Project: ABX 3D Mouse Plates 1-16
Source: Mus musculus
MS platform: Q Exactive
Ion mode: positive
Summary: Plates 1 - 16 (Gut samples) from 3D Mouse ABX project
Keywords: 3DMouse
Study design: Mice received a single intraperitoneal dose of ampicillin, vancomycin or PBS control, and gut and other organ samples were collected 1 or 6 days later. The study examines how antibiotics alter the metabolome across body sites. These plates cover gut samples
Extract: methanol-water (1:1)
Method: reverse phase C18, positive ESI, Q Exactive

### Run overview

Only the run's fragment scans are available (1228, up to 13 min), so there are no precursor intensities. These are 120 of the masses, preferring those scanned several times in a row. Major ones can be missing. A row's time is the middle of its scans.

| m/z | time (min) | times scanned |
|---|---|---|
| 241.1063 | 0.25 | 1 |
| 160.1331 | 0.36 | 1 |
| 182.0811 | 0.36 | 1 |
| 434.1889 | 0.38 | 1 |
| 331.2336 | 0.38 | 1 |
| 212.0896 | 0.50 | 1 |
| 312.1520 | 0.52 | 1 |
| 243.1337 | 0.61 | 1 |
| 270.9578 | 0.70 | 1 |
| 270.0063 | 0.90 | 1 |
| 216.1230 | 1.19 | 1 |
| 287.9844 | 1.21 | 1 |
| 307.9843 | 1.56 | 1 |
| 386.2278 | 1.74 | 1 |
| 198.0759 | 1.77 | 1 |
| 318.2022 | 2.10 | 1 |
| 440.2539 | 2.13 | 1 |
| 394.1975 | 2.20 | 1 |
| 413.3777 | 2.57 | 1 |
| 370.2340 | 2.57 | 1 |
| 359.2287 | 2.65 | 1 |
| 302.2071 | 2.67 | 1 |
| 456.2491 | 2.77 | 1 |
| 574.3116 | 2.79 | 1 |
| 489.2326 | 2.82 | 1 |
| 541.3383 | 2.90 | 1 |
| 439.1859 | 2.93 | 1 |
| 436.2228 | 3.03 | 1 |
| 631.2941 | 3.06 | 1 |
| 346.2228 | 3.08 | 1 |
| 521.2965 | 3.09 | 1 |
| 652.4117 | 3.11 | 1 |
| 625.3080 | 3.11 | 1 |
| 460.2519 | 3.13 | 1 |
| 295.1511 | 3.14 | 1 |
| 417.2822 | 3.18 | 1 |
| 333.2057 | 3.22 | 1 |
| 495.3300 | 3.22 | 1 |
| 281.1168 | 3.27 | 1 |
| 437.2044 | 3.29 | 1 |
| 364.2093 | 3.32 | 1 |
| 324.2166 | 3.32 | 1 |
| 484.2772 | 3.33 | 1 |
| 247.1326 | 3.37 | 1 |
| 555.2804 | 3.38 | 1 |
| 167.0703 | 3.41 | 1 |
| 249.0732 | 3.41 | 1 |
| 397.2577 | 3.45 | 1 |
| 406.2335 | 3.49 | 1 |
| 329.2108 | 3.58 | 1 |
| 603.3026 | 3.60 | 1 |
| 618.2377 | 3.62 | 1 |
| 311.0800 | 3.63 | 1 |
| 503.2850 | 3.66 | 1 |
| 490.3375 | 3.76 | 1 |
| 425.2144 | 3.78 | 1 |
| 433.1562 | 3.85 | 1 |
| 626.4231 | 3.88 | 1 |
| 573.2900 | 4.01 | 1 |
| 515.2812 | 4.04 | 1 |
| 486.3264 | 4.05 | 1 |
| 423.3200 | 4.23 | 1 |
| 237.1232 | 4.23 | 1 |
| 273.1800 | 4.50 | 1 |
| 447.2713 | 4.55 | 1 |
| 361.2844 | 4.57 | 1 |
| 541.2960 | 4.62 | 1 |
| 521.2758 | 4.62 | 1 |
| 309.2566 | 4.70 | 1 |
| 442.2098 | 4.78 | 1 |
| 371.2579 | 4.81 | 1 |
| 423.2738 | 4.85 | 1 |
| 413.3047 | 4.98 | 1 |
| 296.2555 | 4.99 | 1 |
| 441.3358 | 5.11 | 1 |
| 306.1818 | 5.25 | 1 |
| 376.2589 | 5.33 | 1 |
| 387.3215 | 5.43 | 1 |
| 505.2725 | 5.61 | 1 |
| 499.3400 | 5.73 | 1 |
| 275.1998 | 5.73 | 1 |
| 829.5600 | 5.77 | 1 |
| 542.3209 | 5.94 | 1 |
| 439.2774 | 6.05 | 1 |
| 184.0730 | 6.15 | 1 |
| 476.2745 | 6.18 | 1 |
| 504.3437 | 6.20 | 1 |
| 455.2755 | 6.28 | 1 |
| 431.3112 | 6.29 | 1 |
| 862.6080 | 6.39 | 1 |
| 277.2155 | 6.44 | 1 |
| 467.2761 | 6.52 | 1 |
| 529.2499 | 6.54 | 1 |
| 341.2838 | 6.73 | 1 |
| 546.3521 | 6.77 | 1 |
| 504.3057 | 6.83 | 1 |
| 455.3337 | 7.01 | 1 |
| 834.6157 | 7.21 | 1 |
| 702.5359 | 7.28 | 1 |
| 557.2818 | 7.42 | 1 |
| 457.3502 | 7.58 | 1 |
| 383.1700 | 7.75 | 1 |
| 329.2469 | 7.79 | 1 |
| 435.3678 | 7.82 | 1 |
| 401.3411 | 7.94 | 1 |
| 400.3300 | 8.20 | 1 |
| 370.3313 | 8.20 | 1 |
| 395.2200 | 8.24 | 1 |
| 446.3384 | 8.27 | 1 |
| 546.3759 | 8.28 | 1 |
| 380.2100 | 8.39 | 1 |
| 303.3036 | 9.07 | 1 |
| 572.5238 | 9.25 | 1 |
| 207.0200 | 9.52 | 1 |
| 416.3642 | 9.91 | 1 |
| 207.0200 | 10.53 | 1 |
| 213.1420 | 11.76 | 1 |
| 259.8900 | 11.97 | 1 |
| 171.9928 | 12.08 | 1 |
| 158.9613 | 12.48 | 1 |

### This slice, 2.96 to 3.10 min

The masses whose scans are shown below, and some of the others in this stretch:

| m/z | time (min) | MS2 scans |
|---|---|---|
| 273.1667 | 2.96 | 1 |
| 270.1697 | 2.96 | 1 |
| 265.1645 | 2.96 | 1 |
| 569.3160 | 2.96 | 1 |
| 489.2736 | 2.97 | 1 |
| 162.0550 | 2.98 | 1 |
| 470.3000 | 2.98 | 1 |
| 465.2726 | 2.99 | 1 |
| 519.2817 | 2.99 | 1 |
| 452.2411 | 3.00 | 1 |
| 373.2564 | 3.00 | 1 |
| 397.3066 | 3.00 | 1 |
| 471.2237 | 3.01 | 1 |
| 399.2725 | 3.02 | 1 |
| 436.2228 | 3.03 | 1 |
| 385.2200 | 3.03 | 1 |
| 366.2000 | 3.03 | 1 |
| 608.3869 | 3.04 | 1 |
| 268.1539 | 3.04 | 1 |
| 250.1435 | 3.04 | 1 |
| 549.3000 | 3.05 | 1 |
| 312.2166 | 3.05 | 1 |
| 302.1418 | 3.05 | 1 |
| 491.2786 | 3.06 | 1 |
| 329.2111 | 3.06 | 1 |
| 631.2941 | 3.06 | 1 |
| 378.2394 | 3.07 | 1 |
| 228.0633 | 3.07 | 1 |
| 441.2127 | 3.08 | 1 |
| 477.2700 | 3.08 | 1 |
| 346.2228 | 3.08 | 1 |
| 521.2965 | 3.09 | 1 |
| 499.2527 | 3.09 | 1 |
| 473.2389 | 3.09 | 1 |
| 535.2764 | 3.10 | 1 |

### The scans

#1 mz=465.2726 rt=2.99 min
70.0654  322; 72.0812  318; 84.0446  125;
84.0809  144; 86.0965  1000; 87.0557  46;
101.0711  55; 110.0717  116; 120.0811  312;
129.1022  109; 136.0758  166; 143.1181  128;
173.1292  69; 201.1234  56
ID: Ion formula probably C23H37N4O6+.
Peak assignments:
- 201.1234 C9H17N2O3+
- 173.1292 C8H17N2O2+
- 143.1181 C7H15N2O+
- 136.0758 C8H10NO+
- 129.1022 C6H13N2O+
- 120.0811 C8H10N+
- 110.0717 C5H8N3+
- 101.0711 C4H9N2O+
- 87.0557 C3H7N2O+
- 86.0965 C5H12N+
- 84.0809 C5H10N+
- 84.0446 C4H6NO+
- 72.0812 C4H10N+
- 70.0654 C4H8N+

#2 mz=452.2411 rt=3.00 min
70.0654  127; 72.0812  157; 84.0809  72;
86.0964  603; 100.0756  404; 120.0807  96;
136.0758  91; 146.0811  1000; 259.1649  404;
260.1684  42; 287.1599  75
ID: Likely formula C22H33N3O7 ([M+H]+, ion C22H34N3O7+). Class: Carboxylic acids and derivatives.
Peak assignments:
- 287.1599 C13H23N2O5+
- 259.1649 C12H23N2O4+
- 146.0811 C6H12NO3+
- 136.0758 C8H10NO+
- 120.0807 C8H10N+
- 100.0756 C5H10NO+
- 86.0964 C5H12N+
- 84.0809 C5H10N+
- 72.0812 C4H10N+
- 70.0654 C4H8N+

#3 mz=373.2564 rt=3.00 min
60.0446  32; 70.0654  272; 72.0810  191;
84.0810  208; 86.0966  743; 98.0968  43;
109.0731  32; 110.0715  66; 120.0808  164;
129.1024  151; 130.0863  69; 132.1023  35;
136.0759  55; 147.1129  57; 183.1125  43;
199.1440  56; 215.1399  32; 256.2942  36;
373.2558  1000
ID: By mass alone: 147.1129 C6H15N2O2+, 136.0759 C8H10NO+, 130.0863 C6H12NO2+, 129.1024 C6H13N2O+, 120.0808 C8H10N+, 98.0968 C6H12N+, 86.0966 C5H12N+, 84.0810 C5H10N+, 72.0810 C4H10N+, 70.0654 C4H8N+. Possible markers: 120.0808 (phenylalanine immonium), 86.0966 (leucine or isoleucine immonium), 84.0810 (lysine or pipecolate immonium). Formula: undetermined. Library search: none.

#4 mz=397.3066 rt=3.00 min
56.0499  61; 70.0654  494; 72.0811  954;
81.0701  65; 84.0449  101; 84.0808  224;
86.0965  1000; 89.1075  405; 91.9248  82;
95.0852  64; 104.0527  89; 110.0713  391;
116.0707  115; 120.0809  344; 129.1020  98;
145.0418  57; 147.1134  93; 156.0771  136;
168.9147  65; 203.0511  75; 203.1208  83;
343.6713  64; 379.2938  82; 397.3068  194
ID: Ion formula probably C22H41N2O4+.
Peak assignments:
- 397.3068 C22H41N2O4+ precursor
- 379.2938 C22H39N2O3+ (loss of H2O)
- 147.1134 C6H15N2O2+
- 129.1020 C6H13N2O+
- 120.0809 C8H10N+
- 116.0707 C5H10NO2+
- 95.0852 C7H11+
- 89.1075 C4H13N2+
- 86.0965 C5H12N+
- 84.0808 C5H10N+
- 84.0449 C4H6NO+
- 81.0701 C6H9+
- 72.0811 C4H10N+
- 70.0654 C4H8N+
- 56.0499 C3H6N+

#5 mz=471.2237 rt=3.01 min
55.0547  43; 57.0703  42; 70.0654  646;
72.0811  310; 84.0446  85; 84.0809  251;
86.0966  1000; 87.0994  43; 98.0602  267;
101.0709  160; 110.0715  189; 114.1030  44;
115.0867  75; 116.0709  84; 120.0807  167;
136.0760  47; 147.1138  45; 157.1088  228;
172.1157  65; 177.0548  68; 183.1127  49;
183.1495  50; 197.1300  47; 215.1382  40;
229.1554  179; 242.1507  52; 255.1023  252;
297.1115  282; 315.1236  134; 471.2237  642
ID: By mass alone: 120.0807 C8H10N+, 116.0709 C5H10NO2+, 115.0867 C5H11N2O+, 101.0709 C4H9N2O+, 98.0602 C5H8NO+, 86.0966 C5H12N+, 84.0809 C5H10N+, 84.0446 C4H6NO+, 72.0811 C4H10N+, 70.0654 C4H8N+. Possible markers: 120.0807 (phenylalanine immonium), 86.0966 (leucine or isoleucine immonium), 84.0809 (lysine or pipecolate immonium). Formula candidates: C24H31N4O6+, score 0.15. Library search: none.

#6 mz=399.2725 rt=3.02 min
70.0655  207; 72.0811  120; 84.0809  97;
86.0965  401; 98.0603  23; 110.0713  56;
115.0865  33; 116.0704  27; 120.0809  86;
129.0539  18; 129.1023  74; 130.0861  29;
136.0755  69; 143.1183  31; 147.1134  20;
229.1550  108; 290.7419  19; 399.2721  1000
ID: By mass alone: 143.1183 C7H15N2O+, 129.1023 C6H13N2O+, 120.0809 C8H10N+, 116.0704 C5H10NO2+, 115.0865 C5H11N2O+, 110.0713 C5H8N3+, 98.0603 C5H8NO+, 86.0965 C5H12N+, 84.0809 C5H10N+, 72.0811 C4H10N+, 70.0655 C4H8N+. Possible markers: 120.0809 (phenylalanine immonium), 86.0965 (leucine or isoleucine immonium), 84.0809 (lysine or pipecolate immonium). Formula: undetermined. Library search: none.

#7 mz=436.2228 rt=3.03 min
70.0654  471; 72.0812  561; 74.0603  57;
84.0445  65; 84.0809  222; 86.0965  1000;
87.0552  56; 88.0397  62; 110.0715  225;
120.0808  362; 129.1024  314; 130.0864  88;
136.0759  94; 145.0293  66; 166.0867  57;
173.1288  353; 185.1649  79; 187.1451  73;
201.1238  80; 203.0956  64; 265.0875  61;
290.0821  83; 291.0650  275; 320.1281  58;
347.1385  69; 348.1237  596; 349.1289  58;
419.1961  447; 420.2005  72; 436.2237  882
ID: Likely formula C25H29N3O4 ([M+H]+, ion C25H30N3O4+). This scan alone may not settle the call.
Structure candidates for C25H29N3O4 [M+H]+, most likely first:
- Cadabicine, O=C1C=Cc2ccc(O)c(c2)Oc2ccc(cc2)C=CC(=O)NCCCNCCCCN1 (17%)
- O=C1C=Cc2ccc(cc2)Oc2cc(ccc2O)C=CC(=O)NCCCNCCCCN1 (in silico) (5%)
- not listed (78%)
Peak assignments:
- 436.2237 C25H30N3O4+ precursor
- 419.1961 C25H27N2O4+ (loss of NH3)
- 348.1237 C21H18NO4+ (loss of C4H12N2)
- 347.1385 C21H19N2O3+ (loss of C4H11NO)
- 320.1281 C20H18NO3+
- 291.0650 C18H11O4+
- 290.0821 C18H12NO3+
- 265.0875 C17H13O3+
- 201.1238 C9H17N2O3+
- 187.1451 C9H19N2O2+
- 185.1649 C10H21N2O+
- 173.1288 C8H17N2O2+
- 166.0867 C9H12NO2+
- 145.0293 C9H5O2+
- 136.0759 C8H10NO+
- 130.0864 C6H12NO2+
- 129.1024 C6H13N2O+
- 120.0808 C8H10N+
- 110.0715 C5H8N3+
- 88.0397 C3H6NO2+
- 87.0552 C3H7N2O+
- 86.0965 C5H12N+
- 84.0809 C5H10N+
- 84.0445 C4H6NO+
- 74.0603 C3H8NO+
- 72.0812 C4H10N+
- 70.0654 C4H8N+

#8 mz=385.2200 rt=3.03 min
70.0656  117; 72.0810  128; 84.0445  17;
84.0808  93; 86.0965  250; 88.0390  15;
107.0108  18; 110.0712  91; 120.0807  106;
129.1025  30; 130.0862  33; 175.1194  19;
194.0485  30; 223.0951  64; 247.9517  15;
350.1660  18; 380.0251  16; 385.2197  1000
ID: By mass alone: 129.1025 C6H13N2O+, 120.0807 C8H10N+, 110.0712 C5H8N3+, 88.0390 C3H6NO2+, 86.0965 C5H12N+, 84.0808 C5H10N+, 84.0445 C4H6NO+, 72.0810 C4H10N+, 70.0656 C4H8N+. Possible markers: 120.0807 (phenylalanine immonium), 110.0712 (histidine immonium), 86.0965 (leucine or isoleucine immonium). Formula: undetermined. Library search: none.

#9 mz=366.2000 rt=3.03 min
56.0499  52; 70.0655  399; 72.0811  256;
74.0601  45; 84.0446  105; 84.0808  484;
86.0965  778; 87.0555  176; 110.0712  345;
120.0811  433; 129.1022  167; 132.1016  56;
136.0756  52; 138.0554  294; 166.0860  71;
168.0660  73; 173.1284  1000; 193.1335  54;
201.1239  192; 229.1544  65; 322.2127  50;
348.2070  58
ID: Ion formula probably C18H28N3O5+. This scan alone may not settle the call.
Peak assignments:
- 322.2127 C17H28N3O3+ (loss of CO2)
- 229.1544 C11H21N2O3+
- 201.1239 C9H17N2O3+
- 193.1335 C11H17N2O+
- 173.1284 C8H17N2O2+
- 168.0660 C8H10NO3+
- 166.0860 C9H12NO2+
- 138.0554 C7H8NO2+
- 136.0756 C8H10NO+
- 132.1016 C6H14NO2+
- 129.1022 C6H13N2O+
- 120.0811 C8H10N+
- 110.0712 C5H8N3+
- 87.0555 C3H7N2O+
- 86.0965 C5H12N+
- 84.0808 C5H10N+
- 84.0446 C4H6NO+
- 74.0601 C3H8NO+
- 72.0811 C4H10N+
- 70.0655 C4H8N+
- 56.0499 C3H6N+

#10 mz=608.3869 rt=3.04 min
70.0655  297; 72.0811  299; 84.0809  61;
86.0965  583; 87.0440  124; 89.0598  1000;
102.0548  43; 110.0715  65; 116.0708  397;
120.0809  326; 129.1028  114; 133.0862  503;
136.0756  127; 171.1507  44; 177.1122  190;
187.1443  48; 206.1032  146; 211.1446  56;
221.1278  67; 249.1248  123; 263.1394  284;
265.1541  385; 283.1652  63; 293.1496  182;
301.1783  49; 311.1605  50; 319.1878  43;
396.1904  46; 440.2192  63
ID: Ion formula probably C26H58NO14+. This scan alone may not settle the call.
Peak assignments:
- 206.1032 C8H16NO5+
- 177.1122 C8H17O4+
- 133.0862 C6H13O3+
- 89.0598 C4H9O2+
- 87.0440 C4H7O2+

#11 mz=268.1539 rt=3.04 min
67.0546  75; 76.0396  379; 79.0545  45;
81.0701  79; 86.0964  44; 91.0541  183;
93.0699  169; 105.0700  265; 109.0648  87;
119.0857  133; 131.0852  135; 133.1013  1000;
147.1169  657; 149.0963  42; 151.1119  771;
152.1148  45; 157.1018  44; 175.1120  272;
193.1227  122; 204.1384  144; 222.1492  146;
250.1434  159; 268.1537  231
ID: Likely formula C14H21NO4 ([M+H]+, ion C14H22NO4+).
Structure candidates for C14H21NO4 [M+H]+, most likely first:
- CCC=CCC1C(=O)CCC1CC(=O)NCC(=O)O (in silico) (20%)
- not listed (80%)
Peak assignments:
- 268.1537 C14H22NO4+ precursor
- 250.1434 C14H20NO3+ (loss of H2O)
- 222.1492 C13H20NO2+ (loss of CH2O2)
- 204.1384 C13H18NO+ (loss of CH2O2 + H2O)
- 193.1227 C12H17O2+ (loss of C2H5NO2)
- 175.1120 C12H15O+ (loss of C2H7NO3)
- 157.1018 C12H13+
- 151.1119 C10H15O+
- 149.0963 C10H13O+
- 147.1169 C11H15+
- 133.1013 C10H13+
- 131.0852 C10H11+
- 119.0857 C9H11+
- 109.0648 C7H9O+
- 105.0700 C8H9+
- 93.0699 C7H9+
- 91.0541 C7H7+
- 86.0964 C5H12N+
- 81.0701 C6H9+
- 79.0545 C6H7+
- 76.0396 C2H6NO2+
- 67.0546 C5H7+

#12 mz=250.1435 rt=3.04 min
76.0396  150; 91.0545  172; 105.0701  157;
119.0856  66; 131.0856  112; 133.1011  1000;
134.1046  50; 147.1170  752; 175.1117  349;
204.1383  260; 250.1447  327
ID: Elutes with scan 11, and the two masses fit one molecule, C14H21NO4, as [M+H]+ there and [M+H-H2O]+ here. That would make the ion C14H20NO3+.
Peak assignments:
- 250.1447 C14H20NO3+ precursor
- 204.1383 C13H18NO+ (loss of CH2O2)
- 175.1117 C12H15O+ (loss of C2H5NO2)
- 147.1170 C11H15+
- 133.1011 C10H13+
- 131.0856 C10H11+
- 119.0856 C9H11+
- 105.0701 C8H9+
- 91.0545 C7H7+
- 76.0396 C2H6NO2+

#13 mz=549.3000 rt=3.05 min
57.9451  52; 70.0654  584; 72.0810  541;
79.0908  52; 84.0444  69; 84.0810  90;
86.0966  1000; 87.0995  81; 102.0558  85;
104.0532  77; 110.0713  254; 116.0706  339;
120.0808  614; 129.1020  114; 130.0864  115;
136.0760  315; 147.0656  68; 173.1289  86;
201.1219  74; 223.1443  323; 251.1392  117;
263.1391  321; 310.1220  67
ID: Ion formula probably C24H42N6NaO7+. Another ion of the same compound would help confirm this.
Peak assignments:
- 263.1391 C14H19N2O3+
- 251.1392 C13H19N2O3+
- 223.1443 C12H19N2O2+
- 173.1289 C8H17N2O2+
- 147.0656 C6H11O4+
- 136.0760 C8H10NO+
- 130.0864 C6H12NO2+
- 129.1020 C6H13N2O+
- 120.0808 C8H10N+
- 116.0706 C5H10NO2+
- 110.0713 C5H8N3+
- 102.0558 C4H8NO2+
- 86.0966 C5H12N+
- 84.0810 C5H10N+
- 84.0444 C4H6NO+
- 72.0810 C4H10N+
- 70.0654 C4H8N+

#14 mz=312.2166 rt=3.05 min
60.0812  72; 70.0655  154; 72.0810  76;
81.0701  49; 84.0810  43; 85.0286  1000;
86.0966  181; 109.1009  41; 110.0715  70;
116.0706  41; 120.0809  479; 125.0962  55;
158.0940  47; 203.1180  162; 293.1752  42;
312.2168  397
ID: Ion formula probably C17H30NO4+.
Peak assignments:
- 312.2168 C17H30NO4+ precursor
- 125.0962 C8H13O+
- 120.0809 C8H10N+
- 116.0706 C5H10NO2+
- 109.1009 C8H13+
- 86.0966 C5H12N+
- 85.0286 C4H5O2+
- 84.0810 C5H10N+
- 81.0701 C6H9+
- 72.0810 C4H10N+
- 70.0655 C4H8N+
- 60.0812 C3H10N+

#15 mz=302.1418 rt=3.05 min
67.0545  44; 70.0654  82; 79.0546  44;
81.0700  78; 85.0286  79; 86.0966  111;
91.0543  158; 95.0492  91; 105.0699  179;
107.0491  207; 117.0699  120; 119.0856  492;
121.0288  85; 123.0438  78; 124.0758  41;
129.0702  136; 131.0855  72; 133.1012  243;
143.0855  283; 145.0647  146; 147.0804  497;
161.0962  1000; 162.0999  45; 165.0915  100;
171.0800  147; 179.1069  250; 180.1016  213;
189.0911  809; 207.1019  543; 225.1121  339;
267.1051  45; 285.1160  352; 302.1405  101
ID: Ion formula C14H24NO4S+; adduct and structure open.
Peak assignments:
- 302.1405 C14H24NO4S+ precursor
- 285.1160 C14H21O4S+ (loss of NH3)
- 267.1051 C14H19O3S+ (loss of H2O + NH3)
- 225.1121 C12H17O4+ (loss of C2H7NS)
- 207.1019 C12H15O3+
- 189.0911 C12H13O2+
- 180.1016 C10H14NO2+
- 179.1069 C11H15O2+
- 171.0800 C12H11O+
- 165.0915 C10H13O2+
- 161.0962 C11H13O+
- 147.0804 C10H11O+
- 145.0647 C10H9O+
- 143.0855 C11H11+
- 133.1012 C10H13+
- 131.0855 C10H11+
- 129.0702 C10H9+
- 123.0438 C7H7O2+
- 121.0288 C7H5O2+
- 119.0856 C9H11+
- 117.0699 C9H9+
- 107.0491 C7H7O+
- 105.0699 C8H9+
- 95.0492 C6H7O+
- 91.0543 C7H7+
- 85.0286 C4H5O2+
- 81.0700 C6H9+
- 79.0546 C6H7+
- 67.0545 C5H7+

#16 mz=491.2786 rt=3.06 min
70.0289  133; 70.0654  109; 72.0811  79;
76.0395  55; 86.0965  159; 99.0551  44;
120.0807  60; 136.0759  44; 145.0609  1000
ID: By mass alone: 145.0609 C5H9N2O3+, 120.0807 C8H10N+, 86.0965 C5H12N+, 76.0395 C2H6NO2+, 72.0811 C4H10N+, 70.0654 C4H8N+, 70.0289 C3H4NO+. Possible markers: 86.0965 (leucine or isoleucine immonium). Formula: undetermined. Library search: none.

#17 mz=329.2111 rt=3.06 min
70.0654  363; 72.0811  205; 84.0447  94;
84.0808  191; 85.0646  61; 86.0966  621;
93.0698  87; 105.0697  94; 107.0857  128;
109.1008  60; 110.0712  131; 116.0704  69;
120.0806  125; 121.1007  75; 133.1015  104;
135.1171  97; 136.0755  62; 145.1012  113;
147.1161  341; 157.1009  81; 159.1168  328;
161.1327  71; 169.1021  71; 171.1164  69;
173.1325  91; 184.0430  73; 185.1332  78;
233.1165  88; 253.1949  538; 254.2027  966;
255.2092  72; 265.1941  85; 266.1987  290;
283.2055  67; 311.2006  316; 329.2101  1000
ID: Losses from the precursor: H2O to 311.2006. By mass alone: 173.1325 C13H17+, 171.1164 C13H15+, 169.1021 C13H13+, 161.1327 C12H17+, 159.1168 C12H15+, 157.1009 C12H13+, 147.1161 C11H15+, 145.1012 C11H13+, 135.1171 C10H15+, 133.1015 C10H13+, 121.1007 C9H13+, 120.0806 C8H10N+, 116.0704 C5H10NO2+, 110.0712 C5H8N3+, 109.1008 C8H13+, 107.0857 C8H11+, 105.0697 C8H9+, 93.0698 C7H9+, 86.0966 C5H12N+, 84.0808 C5H10N+, 84.0447 C4H6NO+, 72.0811 C4H10N+, 70.0654 C4H8N+. Possible markers: 86.0966 (leucine or isoleucine immonium), 84.0808 (lysine or pipecolate immonium), 70.0654 (proline immonium). Formula: undetermined. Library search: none.

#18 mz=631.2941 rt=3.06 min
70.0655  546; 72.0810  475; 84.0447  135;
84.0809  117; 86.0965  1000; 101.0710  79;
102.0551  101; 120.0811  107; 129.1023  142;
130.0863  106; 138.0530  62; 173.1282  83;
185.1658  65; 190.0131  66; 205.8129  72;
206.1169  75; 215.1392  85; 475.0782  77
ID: By mass alone: 130.0863 C6H12NO2+, 129.1023 C6H13N2O+, 120.0811 C8H10N+, 102.0551 C4H8NO2+, 101.0710 C4H9N2O+, 86.0965 C5H12N+, 84.0809 C5H10N+, 84.0447 C4H6NO+, 72.0810 C4H10N+, 70.0655 C4H8N+. Possible markers: 86.0965 (leucine or isoleucine immonium), 70.0655 (proline immonium). Formula: undetermined. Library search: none.

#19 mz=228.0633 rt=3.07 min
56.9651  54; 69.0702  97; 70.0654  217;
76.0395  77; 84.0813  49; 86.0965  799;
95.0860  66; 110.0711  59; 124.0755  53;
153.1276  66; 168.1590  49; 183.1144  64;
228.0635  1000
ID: By mass alone: 110.0711 C5H8N3+, 86.0965 C5H12N+, 84.0813 C5H10N+, 76.0395 C2H6NO2+, 70.0654 C4H8N+, 69.0702 C5H9+. Possible markers: 86.0965 (leucine or isoleucine immonium), 70.0654 (proline immonium). Formula candidates: C6H15NO6P+, score 0.27. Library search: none.

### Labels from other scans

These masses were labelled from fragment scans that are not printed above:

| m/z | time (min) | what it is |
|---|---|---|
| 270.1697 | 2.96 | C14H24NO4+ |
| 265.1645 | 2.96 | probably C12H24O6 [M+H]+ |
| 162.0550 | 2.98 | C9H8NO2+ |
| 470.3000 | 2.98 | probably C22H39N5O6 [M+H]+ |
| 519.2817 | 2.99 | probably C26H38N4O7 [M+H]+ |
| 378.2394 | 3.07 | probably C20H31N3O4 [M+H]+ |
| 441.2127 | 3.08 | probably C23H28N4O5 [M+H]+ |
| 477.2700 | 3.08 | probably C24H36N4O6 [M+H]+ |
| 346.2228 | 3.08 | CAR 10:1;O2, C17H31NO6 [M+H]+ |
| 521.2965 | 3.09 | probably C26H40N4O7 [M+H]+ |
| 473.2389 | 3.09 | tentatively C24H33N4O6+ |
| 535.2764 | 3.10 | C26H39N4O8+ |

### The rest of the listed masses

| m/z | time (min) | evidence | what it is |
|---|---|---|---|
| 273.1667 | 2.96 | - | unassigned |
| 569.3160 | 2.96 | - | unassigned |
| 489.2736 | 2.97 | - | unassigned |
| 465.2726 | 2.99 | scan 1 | tentatively C23H37N4O6+ |
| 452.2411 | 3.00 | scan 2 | probably C22H33N3O7 [M+H]+ |
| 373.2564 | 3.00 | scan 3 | unassigned |
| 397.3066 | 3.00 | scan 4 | tentatively C22H41N2O4+ |
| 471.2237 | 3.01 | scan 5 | unassigned |
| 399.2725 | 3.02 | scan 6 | unassigned |
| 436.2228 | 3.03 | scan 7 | probably C25H29N3O4 [M+H]+ |
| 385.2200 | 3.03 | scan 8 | unassigned |
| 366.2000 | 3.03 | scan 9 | tentatively C18H28N3O5+ |
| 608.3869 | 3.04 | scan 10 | tentatively C26H58NO14+ |
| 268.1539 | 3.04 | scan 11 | probably C14H21NO4 [M+H]+ |
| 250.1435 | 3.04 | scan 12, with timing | probably [M+H-H2O]+ of the molecule that gives 268.1539 (C14H21NO4) |
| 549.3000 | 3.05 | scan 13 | tentatively C24H42N6NaO7+ |
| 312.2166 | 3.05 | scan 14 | tentatively C17H30NO4+ |
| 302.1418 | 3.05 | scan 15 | C14H24NO4S+ |
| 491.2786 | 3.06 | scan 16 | unassigned |
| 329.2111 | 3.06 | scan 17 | unassigned |
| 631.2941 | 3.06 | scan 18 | unassigned |
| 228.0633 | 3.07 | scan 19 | unassigned |
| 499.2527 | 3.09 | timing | probably [M+Na]+ of the molecule that gives 477.2700 (C24H36N4O6) |

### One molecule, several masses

- At 3.04 min, 2 masses probably come from one molecule, C14H21NO4: 268.1539 [M+H]+ and 250.1435 [M+H-H2O]+.
- At 3.08 min, 2 masses probably come from one molecule, C24H36N4O6: 477.2700 [M+H]+ and 499.2527 [M+Na]+.